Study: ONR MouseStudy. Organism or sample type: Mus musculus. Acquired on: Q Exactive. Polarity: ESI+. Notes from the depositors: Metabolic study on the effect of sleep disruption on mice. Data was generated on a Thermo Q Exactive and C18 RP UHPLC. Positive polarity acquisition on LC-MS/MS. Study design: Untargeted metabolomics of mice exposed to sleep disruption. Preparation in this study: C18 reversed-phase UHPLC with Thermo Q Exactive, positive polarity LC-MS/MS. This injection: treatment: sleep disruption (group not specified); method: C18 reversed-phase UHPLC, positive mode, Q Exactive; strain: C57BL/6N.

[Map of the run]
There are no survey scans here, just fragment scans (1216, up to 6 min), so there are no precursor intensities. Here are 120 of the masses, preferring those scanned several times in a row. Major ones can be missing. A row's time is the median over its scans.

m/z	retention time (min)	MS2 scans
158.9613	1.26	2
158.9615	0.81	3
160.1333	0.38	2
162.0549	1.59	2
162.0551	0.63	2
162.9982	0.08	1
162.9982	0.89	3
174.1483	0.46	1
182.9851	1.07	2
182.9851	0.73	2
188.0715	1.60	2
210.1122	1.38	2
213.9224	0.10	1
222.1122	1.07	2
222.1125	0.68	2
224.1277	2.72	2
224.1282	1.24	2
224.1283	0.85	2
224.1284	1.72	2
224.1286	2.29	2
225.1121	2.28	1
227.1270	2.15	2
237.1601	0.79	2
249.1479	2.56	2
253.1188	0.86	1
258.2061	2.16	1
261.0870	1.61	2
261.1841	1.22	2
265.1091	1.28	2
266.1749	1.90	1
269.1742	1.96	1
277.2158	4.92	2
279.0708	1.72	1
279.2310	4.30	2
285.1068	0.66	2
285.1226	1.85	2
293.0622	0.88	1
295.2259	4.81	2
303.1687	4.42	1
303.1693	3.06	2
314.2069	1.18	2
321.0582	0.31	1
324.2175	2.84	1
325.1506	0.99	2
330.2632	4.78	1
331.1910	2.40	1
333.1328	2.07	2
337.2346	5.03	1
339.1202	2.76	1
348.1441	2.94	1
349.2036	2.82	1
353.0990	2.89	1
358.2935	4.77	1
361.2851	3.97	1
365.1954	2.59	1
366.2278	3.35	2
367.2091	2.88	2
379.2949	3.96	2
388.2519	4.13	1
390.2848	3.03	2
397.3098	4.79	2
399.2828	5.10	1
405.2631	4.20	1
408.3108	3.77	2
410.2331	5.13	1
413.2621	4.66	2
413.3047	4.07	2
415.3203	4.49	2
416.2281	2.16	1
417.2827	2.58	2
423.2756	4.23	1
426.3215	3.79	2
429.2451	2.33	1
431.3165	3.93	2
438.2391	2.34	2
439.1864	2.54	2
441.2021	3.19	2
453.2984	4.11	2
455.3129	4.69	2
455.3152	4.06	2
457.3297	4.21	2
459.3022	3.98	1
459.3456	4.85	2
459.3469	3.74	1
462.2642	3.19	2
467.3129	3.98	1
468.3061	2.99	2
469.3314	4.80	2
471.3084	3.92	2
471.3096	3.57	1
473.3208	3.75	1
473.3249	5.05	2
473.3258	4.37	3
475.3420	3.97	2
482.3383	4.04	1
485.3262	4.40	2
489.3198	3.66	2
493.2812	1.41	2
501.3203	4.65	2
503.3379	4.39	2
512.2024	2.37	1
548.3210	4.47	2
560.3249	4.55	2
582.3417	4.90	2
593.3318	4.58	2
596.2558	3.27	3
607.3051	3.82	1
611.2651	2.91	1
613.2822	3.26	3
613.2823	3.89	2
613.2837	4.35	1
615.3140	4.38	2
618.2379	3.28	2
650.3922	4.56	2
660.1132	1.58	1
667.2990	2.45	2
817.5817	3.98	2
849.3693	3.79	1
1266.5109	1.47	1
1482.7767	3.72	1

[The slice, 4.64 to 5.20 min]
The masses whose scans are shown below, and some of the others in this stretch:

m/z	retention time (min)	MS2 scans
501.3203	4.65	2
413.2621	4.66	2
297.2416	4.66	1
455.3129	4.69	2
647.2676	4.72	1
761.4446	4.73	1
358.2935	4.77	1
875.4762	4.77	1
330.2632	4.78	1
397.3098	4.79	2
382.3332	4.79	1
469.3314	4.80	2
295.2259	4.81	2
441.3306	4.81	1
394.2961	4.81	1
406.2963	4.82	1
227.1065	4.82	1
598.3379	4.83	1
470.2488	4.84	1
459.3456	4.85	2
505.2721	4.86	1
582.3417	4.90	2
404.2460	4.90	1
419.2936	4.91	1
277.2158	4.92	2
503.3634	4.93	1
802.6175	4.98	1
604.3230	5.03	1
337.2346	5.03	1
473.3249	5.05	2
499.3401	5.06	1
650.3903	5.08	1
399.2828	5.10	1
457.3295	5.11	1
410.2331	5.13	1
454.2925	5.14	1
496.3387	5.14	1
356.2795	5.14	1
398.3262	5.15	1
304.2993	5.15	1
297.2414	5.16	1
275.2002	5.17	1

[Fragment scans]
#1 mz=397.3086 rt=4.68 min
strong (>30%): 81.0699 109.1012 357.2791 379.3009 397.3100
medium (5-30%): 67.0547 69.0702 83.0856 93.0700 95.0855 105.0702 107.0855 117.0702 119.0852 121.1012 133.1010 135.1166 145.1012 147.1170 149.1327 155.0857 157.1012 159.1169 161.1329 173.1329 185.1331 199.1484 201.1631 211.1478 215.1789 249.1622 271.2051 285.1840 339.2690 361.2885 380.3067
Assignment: The ion is C27H41O2+. (p = 1.00).
Annotated peaks:
  67.0547 C5H7+
  69.0702 C5H9+
  81.0699 C6H9+
  83.0856 C6H11+
  93.0700 C7H9+
  95.0855 C7H11+
  105.0702 C8H9+
  107.0855 C8H11+
  109.1012 C8H13+
  117.0702 C9H9+
  119.0852 C9H11+
  121.1012 C9H13+
  133.1010 C10H13+
  135.1166 C10H15+
  145.1012 C11H13+
  147.1170 C11H15+
  149.1327 C11H17+
  155.0857 C12H11+
  157.1012 C12H13+
  159.1169 C12H15+
  161.1329 C12H17+
  173.1329 C13H17+
  185.1331 C14H17+
  199.1484 C15H19+
  201.1631 C15H21+
  211.1478 C16H19+
  215.1789 C16H23+
  271.2051 C19H27O+
  285.1840 C19H25O2+
  339.2690 C24H35O+ loss of C3H6O
  357.2791 C24H37O2+ loss of C3H4
  361.2885 C27H37+ loss of 2 H2O
  379.3009 C27H39O+ loss of H2O
  397.3100 C27H41O2+ (precursor)

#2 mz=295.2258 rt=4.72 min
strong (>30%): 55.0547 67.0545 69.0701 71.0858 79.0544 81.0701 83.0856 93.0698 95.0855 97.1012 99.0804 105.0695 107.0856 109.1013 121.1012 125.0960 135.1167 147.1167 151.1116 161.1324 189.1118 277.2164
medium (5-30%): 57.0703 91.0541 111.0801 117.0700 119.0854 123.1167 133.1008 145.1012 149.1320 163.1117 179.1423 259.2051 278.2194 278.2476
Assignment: The ion is C18H31O3+. (p = 1.00).
Annotated peaks:
  55.0547 C4H7+
  57.0703 C4H9+
  67.0545 C5H7+
  69.0701 C5H9+
  71.0858 C5H11+
  79.0544 C6H7+
  81.0701 C6H9+
  83.0856 C6H11+
  91.0541 C7H7+
  93.0698 C7H9+
  95.0855 C7H11+
  97.1012 C7H13+
  99.0804 C6H11O+
  105.0695 C8H9+
  107.0856 C8H11+
  109.1013 C8H13+
  111.0801 C7H11O+
  117.0700 C9H9+
  119.0854 C9H11+
  121.1012 C9H13+
  123.1167 C9H15+
  125.0960 C8H13O+
  133.1008 C10H13+
  135.1167 C10H15+
  145.1012 C11H13+
  147.1167 C11H15+
  149.1320 C11H17+
  151.1116 C10H15O+
  161.1324 C12H17+
  163.1117 C11H15O+
  179.1423 C12H19O+
  259.2051 C18H27O+ loss of 2 H2O
  277.2164 C18H29O2+ loss of H2O

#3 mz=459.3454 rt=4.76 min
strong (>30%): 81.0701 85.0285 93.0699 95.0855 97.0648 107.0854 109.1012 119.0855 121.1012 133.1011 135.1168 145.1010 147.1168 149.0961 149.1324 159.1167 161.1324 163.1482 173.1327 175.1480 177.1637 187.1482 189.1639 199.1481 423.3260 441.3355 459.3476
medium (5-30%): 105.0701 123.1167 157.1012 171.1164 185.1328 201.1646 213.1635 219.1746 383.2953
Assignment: The ion is C29H47O4+. (p = 1.00).
Annotated peaks:
  81.0701 C6H9+
  85.0285 C4H5O2+
  93.0699 C7H9+
  95.0855 C7H11+
  97.0648 C6H9O+
  105.0701 C8H9+
  107.0854 C8H11+
  109.1012 C8H13+
  119.0855 C9H11+
  121.1012 C9H13+
  123.1167 C9H15+
  133.1011 C10H13+
  135.1168 C10H15+
  145.1010 C11H13+
  147.1168 C11H15+
  149.0961 C10H13O+
  149.1324 C11H17+
  157.1012 C12H13+
  159.1167 C12H15+
  161.1324 C12H17+
  163.1482 C12H19+
  171.1164 C13H15+
  173.1327 C13H17+
  175.1480 C13H19+
  177.1637 C13H21+
  185.1328 C14H17+
  187.1482 C14H19+
  189.1639 C14H21+
  199.1481 C15H19+
  201.1646 C15H21+
  213.1635 C16H21+
  219.1746 C15H23O+
  383.2953 C26H39O2+ loss of C3H8O2
  423.3260 C29H43O2+ loss of 2 H2O
  441.3355 C29H45O3+ loss of H2O
  459.3476 C29H47O4+ (precursor)

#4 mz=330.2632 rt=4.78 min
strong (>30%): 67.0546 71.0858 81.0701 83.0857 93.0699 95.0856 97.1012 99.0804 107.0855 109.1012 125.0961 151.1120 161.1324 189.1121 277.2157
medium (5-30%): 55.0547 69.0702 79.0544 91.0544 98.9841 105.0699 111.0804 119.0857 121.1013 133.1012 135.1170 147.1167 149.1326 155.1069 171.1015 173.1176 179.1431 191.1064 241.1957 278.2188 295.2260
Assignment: Ion C18H36NO4+, likely [M+NH4]+ of C18H32O4; structure open. (p = 0.97). Likely class: Fatty Acyls.
Annotated peaks:
  55.0547 C4H7+
  67.0546 C5H7+
  69.0702 C5H9+
  71.0858 C5H11+
  79.0544 C6H7+
  81.0701 C6H9+
  83.0857 C6H11+
  91.0544 C7H7+
  93.0699 C7H9+
  95.0856 C7H11+
  97.1012 C7H13+
  99.0804 C6H11O+
  105.0699 C8H9+
  107.0855 C8H11+
  109.1012 C8H13+
  111.0804 C7H11O+
  119.0857 C9H11+
  121.1013 C9H13+
  125.0961 C8H13O+
  133.1012 C10H13+
  135.1170 C10H15+
  147.1167 C11H15+
  149.1326 C11H17+
  151.1120 C10H15O+
  155.1069 C9H15O2+
  161.1324 C12H17+
  171.1015 C9H15O3+
  173.1176 C9H17O3+
  179.1431 C12H19O+
  189.1121 C9H17O4+
  241.1957 C18H25+
  277.2157 C18H29O2+ loss of 2 H2O + NH3
  295.2260 C18H31O3+ loss of H2O + NH3

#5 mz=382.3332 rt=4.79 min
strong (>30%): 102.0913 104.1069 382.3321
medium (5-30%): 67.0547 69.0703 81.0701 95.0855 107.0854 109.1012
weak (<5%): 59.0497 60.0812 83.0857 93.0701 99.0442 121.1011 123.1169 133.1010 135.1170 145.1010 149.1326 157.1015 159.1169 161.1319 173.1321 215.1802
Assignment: The ion is C23H44NO3+. (p = 1.00).
Annotated peaks:
  59.0497 C3H7O+
  60.0812 C3H10N+
  67.0547 C5H7+
  69.0703 C5H9+
  81.0701 C6H9+
  83.0857 C6H11+
  93.0701 C7H9+
  95.0855 C7H11+
  99.0442 C5H7O2+
  102.0913 C5H12NO+
  104.1069 C5H14NO+
  107.0854 C8H11+
  109.1012 C8H13+
  121.1011 C9H13+
  123.1169 C9H15+
  133.1010 C10H13+
  135.1170 C10H15+
  145.1010 C11H13+
  149.1326 C11H17+
  157.1015 C12H13+
  159.1169 C12H15+
  161.1319 C12H17+
  173.1321 C13H17+
  382.3321 C23H44NO3+ (precursor)

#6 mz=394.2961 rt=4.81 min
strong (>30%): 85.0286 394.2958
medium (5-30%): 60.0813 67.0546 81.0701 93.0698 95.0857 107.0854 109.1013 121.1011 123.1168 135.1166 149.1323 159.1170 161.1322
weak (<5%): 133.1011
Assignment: The ion is C23H40NO4+. (p = 1.00).
Annotated peaks:
  60.0813 C3H10N+
  67.0546 C5H7+
  81.0701 C6H9+
  85.0286 C4H5O2+
  93.0698 C7H9+
  95.0857 C7H11+
  107.0854 C8H11+
  109.1013 C8H13+
  121.1011 C9H13+
  123.1168 C9H15+
  133.1011 C10H13+
  135.1166 C10H15+
  149.1323 C11H17+
  159.1170 C12H15+
  161.1322 C12H17+
  394.2958 C23H40NO4+ (precursor)

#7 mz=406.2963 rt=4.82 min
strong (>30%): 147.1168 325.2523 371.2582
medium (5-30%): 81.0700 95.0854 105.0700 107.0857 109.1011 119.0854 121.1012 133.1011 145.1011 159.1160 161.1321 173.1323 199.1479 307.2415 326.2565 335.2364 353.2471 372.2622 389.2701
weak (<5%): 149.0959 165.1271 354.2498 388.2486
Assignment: Ion C24H40NO4+, likely [M+NH4]+ of C24H36O4; structure open. (p = 0.96).
Chance of each structure for C24H36O4 [M+NH4]+:
  3,12-Diketocholanic acid, CC(CCC(=O)O)C1CCC2C3CCC4CC(=O)CCC4(C)C3CC(=O)C12C 0.45
  3,7-Diketocholanic acid, CC(CCC(=O)O)C1CCC2C3C(=O)CC4CC(=O)CCC4(C)C3CCC12C 0.07
  other 0.48
Annotated peaks:
  81.0700 C6H9+
  95.0854 C7H11+
  105.0700 C8H9+
  107.0857 C8H11+
  109.1011 C8H13+
  119.0854 C9H11+
  121.1012 C9H13+
  133.1011 C10H13+
  145.1011 C11H13+
  147.1168 C11H15+
  149.0959 C10H13O+
  159.1160 C12H15+
  161.1321 C12H17+
  165.1271 C11H17O+
  173.1323 C13H17+
  199.1479 C15H19+
  307.2415 C23H31+
  325.2523 C23H33O+
  335.2364 C24H31O+
  353.2471 C24H33O2+ loss of 2 H2O + NH3
  371.2582 C24H35O3+ loss of H2O + NH3
  389.2701 C24H37O4+ loss of NH3

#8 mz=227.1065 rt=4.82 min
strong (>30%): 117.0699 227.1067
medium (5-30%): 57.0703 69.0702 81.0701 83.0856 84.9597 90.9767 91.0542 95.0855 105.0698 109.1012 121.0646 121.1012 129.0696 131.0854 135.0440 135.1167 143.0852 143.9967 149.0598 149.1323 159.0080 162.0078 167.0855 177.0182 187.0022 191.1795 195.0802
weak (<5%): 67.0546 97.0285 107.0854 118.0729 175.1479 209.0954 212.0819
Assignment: Tentative composition C15H15O2+. (p = 0.76).
Annotated peaks:
  57.0703 C4H9+
  67.0546 C5H7+
  69.0702 C5H9+
  81.0701 C6H9+
  91.0542 C7H7+
  95.0855 C7H11+
  97.0285 C5H5O2+
  105.0698 C8H9+
  107.0854 C8H11+
  117.0699 C9H9+
  121.0646 C8H9O+
  129.0696 C10H9+ loss of C5H6O2
  131.0854 C10H11+ loss of C5H4O2
  135.0440 C8H7O2+ loss of C7H8
  143.0852 C11H11+ loss of C4H4O2
  149.0598 C9H9O2+ loss of C6H6
  167.0855 C13H11+ loss of C2H4O2
  195.0802 C14H11O+ loss of CH4O
  209.0954 C15H13O+ loss of H2O
  227.1067 C15H15O2+ (precursor)

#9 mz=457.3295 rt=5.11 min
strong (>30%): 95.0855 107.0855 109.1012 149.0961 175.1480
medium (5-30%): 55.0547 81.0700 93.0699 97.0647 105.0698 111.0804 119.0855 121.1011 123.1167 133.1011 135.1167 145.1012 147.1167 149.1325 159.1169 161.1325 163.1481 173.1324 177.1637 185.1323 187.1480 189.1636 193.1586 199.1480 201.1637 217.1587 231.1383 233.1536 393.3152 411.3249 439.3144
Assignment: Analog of Betulonic acid (C=C(C)C1CCC2(C(=O)O)CCC3(C)C(CCC4C5(C)CCC(=O)C(C)(C)C5CCC43C)C12); mass difference +1.9793, +O -CH2. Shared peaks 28, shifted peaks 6. That gives C29H44O4 ([M+H]+). The scaffold is a hypothesis.
Annotated peaks:
  81.0700 C6H9+
  93.0699 C7H9+
  95.0855 C7H11+
  97.0647 C6H9O+
  105.0698 C8H9+
  107.0855 C8H11+
  109.1012 C8H13+
  111.0804 C7H11O+
  119.0855 C9H11+
  121.1011 C9H13+
  123.1167 C9H15+
  133.1011 C10H13+
  135.1167 C10H15+
  145.1012 C11H13+
  147.1167 C11H15+
  149.0961 C10H13O+
  149.1325 C11H17+
  159.1169 C12H15+
  161.1325 C12H17+
  163.1481 C12H19+
  173.1324 C13H17+
  175.1480 C13H19+
  177.1637 C13H21+
  185.1323 C14H17+
  187.1480 C14H19+
  189.1636 C14H21+
  193.1586 C13H21O+
  201.1637 C15H21+
  217.1587 C15H21O+
  233.1536 C15H21O2+
  393.3152 C28H41O+ loss of CH2O2 + H2O
  411.3249 C28H43O2+ loss of CH2O2

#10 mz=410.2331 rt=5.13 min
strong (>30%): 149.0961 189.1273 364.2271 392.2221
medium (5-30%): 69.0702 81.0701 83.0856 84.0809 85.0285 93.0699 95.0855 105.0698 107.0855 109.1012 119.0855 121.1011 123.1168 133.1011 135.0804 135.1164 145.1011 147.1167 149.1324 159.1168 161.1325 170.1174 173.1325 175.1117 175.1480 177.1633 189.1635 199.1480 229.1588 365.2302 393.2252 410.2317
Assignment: The ion is C25H32NO4+. (p = 0.98).
Annotated peaks:
  69.0702 C5H9+
  81.0701 C6H9+
  83.0856 C6H11+
  84.0809 C5H10N+
  85.0285 C4H5O2+
  93.0699 C7H9+
  95.0855 C7H11+
  105.0698 C8H9+
  107.0855 C8H11+
  109.1012 C8H13+
  119.0855 C9H11+
  121.1011 C9H13+
  123.1168 C9H15+
  133.1011 C10H13+
  135.0804 C9H11O+
  135.1164 C10H15+
  145.1011 C11H13+
  147.1167 C11H15+
  149.0961 C10H13O+
  149.1324 C11H17+
  159.1168 C12H15+
  161.1325 C12H17+
  170.1174 C9H16NO2+
  173.1325 C13H17+
  175.1117 C12H15O+
  175.1480 C13H19+
  177.1633 C13H21+
  189.1273 C13H17O+
  189.1635 C14H21+
  199.1480 C15H19+
  229.1588 C16H21O+
  364.2271 C24H30NO2+ loss of CH2O2
  392.2221 C25H30NO3+ loss of H2O
  410.2317 C25H32NO4+ (precursor)

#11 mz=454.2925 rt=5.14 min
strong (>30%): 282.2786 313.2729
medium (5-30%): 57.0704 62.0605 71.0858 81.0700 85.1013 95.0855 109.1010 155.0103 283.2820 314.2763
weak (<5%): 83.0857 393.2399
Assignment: lysophosphatidylethanolamine; LPE 16:0; C21H44NO7P; [M+H]+. The spectrum gives chain length, not branching or attachment site.
Annotated peaks:
  57.0704 C4H9+
  62.0605 C2H8NO+
  71.0858 C5H11+
  81.0700 C6H9+
  83.0857 C6H11+
  85.1013 C6H13+
  95.0855 C7H11+
  109.1010 C8H13+
  155.0103 C3H8O5P+
  282.2786 C18H36NO+
  313.2729 C19H37O3+
  393.2399 C19H38O6P+ loss of C2H7NO

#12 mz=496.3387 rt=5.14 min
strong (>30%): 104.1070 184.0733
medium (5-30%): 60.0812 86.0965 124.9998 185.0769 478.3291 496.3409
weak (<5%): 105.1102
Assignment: Fragments are those of a lysophosphatidylcholine. Mass fits LPC 16:0, C24H50NO7P, as [M+H]+.
Annotated peaks:
  60.0812 C3H10N+
  86.0965 C5H12N+
  104.1070 C5H14NO+
  124.9998 C2H6O4P+
  184.0733 C5H15NO4P+
  478.3291 C24H49NO6P+ loss of H2O
  496.3409 C24H51NO7P+ (precursor)

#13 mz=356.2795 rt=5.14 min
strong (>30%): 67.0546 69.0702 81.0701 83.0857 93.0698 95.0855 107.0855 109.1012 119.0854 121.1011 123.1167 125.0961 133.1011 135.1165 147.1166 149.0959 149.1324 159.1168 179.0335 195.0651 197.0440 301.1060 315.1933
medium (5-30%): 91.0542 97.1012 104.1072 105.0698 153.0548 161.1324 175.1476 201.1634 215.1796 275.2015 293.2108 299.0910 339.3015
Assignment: The ion is C20H38NO4+. (p = 0.92).
Annotated peaks:
  67.0546 C5H7+
  69.0702 C5H9+
  81.0701 C6H9+
  83.0857 C6H11+
  91.0542 C7H7+
  93.0698 C7H9+
  95.0855 C7H11+
  97.1012 C7H13+
  105.0698 C8H9+
  107.0855 C8H11+
  109.1012 C8H13+
  119.0854 C9H11+
  121.1011 C9H13+
  123.1167 C9H15+
  125.0961 C8H13O+
  133.1011 C10H13+
  135.1165 C10H15+
  147.1166 C11H15+
  149.0959 C10H13O+
  149.1324 C11H17+
  153.0548 C8H9O3+
  159.1168 C12H15+
  161.1324 C12H17+
  175.1476 C13H19+
  275.2015 C18H27O2+
  293.2108 C18H29O3+

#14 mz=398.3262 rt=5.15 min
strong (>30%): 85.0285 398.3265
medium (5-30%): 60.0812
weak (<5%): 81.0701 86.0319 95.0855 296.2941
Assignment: CAR 16:1, C23H43NO4, [M+H]+; acylcarnitine by its class-specific fragments.
Annotated peaks:
  60.0812 C3H10N+
  81.0701 C6H9+
  85.0285 C4H5O2+
  95.0855 C7H11+
  296.2941 C19H38NO+
  398.3265 C23H44NO4+ (precursor)

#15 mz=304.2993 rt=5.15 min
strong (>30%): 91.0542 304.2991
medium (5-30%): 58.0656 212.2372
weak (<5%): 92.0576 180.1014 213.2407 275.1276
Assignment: [M]+ of C21H38N: Benzododecinium, CCCCCCCCCCCC[N+](C)(C)Cc1ccccc1, or an isomer much like it. (p = 0.93).
Annotated peaks:
  58.0656 C3H8N+
  91.0542 C7H7+
  212.2372 C14H30N+ loss of C7H8
  304.2991 C21H38N+ (precursor)

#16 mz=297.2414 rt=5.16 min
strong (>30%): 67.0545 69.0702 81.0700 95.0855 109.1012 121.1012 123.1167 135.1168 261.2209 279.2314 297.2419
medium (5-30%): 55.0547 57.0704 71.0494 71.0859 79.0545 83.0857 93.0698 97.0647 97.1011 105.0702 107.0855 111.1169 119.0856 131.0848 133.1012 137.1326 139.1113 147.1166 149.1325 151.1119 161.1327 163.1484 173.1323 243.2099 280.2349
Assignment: The ion is C18H33O3+. (p = 1.00).
Annotated peaks:
  55.0547 C4H7+
  57.0704 C4H9+
  67.0545 C5H7+
  69.0702 C5H9+
  71.0494 C4H7O+
  71.0859 C5H11+
  79.0545 C6H7+
  81.0700 C6H9+
  83.0857 C6H11+
  93.0698 C7H9+
  95.0855 C7H11+
  97.0647 C6H9O+
  97.1011 C7H13+
  105.0702 C8H9+
  107.0855 C8H11+
  109.1012 C8H13+
  111.1169 C8H15+
  119.0856 C9H11+
  121.1012 C9H13+
  123.1167 C9H15+
  131.0848 C10H11+
  133.1012 C10H13+
  135.1168 C10H15+
  137.1326 C10H17+
  139.1113 C9H15O+
  147.1166 C11H15+
  149.1325 C11H17+
  151.1119 C10H15O+
  161.1327 C12H17+
  163.1484 C12H19+
  243.2099 C18H27+ loss of 3 H2O
  261.2209 C18H29O+ loss of 2 H2O
  279.2314 C18H31O2+ loss of H2O
  297.2419 C18H33O3+ (precursor)

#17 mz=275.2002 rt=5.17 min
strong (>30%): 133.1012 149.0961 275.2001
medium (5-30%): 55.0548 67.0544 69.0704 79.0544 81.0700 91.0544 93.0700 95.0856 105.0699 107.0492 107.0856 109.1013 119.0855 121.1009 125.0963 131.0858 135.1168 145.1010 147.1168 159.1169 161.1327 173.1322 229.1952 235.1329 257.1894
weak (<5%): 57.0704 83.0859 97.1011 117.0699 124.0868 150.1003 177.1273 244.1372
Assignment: The ion is C18H27O2+. (p = 1.00).
Annotated peaks:
  55.0548 C4H7+
  57.0704 C4H9+
  67.0544 C5H7+
  69.0704 C5H9+
  79.0544 C6H7+
  81.0700 C6H9+
  83.0859 C6H11+
  91.0544 C7H7+
  93.0700 C7H9+
  95.0856 C7H11+
  97.1011 C7H13+
  105.0699 C8H9+
  107.0492 C7H7O+
  107.0856 C8H11+
  109.1013 C8H13+
  117.0699 C9H9+
  119.0855 C9H11+
  121.1009 C9H13+
  125.0963 C8H13O+
  131.0858 C10H11+
  133.1012 C10H13+
  135.1168 C10H15+
  145.1010 C11H13+
  147.1168 C11H15+
  149.0961 C10H13O+
  159.1169 C12H15+
  161.1327 C12H17+
  173.1322 C13H17+
  177.1273 C12H17O+ loss of C6H10O
  229.1952 C17H25+ loss of CH2O2
  257.1894 C18H25O+ loss of H2O
  275.2001 C18H27O2+ (precursor)

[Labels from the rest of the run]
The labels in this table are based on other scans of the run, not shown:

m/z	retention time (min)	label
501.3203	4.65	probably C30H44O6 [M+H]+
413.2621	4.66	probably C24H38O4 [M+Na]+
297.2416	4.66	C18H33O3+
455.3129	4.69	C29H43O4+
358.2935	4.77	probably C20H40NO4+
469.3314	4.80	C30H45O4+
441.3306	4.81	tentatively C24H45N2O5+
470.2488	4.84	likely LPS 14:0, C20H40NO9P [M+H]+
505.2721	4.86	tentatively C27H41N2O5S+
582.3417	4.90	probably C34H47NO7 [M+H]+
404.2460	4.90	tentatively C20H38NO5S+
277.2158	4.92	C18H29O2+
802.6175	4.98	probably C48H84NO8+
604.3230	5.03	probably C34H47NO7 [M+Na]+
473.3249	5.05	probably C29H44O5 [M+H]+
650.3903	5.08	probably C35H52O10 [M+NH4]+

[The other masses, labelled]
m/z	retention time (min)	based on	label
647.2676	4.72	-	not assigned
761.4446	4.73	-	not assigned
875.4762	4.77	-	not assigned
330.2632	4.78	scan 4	probably C18H32O4 [M+NH4]+
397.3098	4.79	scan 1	C27H41O2+
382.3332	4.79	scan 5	C23H44NO3+
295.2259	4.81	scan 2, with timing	probably [M+H-H2O]+ of the molecule that gives 330.2632 (C18H32O4)
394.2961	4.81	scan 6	C23H40NO4+
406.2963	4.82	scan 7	probably C24H36O4 [M+NH4]+
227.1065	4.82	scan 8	tentatively C15H15O2+
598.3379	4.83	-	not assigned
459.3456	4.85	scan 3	C29H47O4+
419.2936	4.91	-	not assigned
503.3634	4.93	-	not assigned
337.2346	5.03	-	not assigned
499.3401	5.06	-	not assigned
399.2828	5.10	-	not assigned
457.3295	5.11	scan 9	probably C29H44O4 [M+H]+
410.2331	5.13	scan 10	C25H32NO4+
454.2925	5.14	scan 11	LPE 16:0, C21H44NO7P [M+H]+
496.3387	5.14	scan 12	LPC 16:0, C24H50NO7P [M+H]+
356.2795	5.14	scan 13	C20H38NO4+
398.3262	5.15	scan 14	CAR 16:1, C23H43NO4 [M+H]+
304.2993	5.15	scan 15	Benzododecinium or an isomer, C21H38N [M]+, usually a lab contaminant
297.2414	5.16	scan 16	C18H33O3+
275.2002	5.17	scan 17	C18H27O2+

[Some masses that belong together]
- At 4.78 min, 2 masses probably come from one molecule, C18H32O4: 330.2632 [M+NH4]+ and 295.2259 [M+H-H2O]+.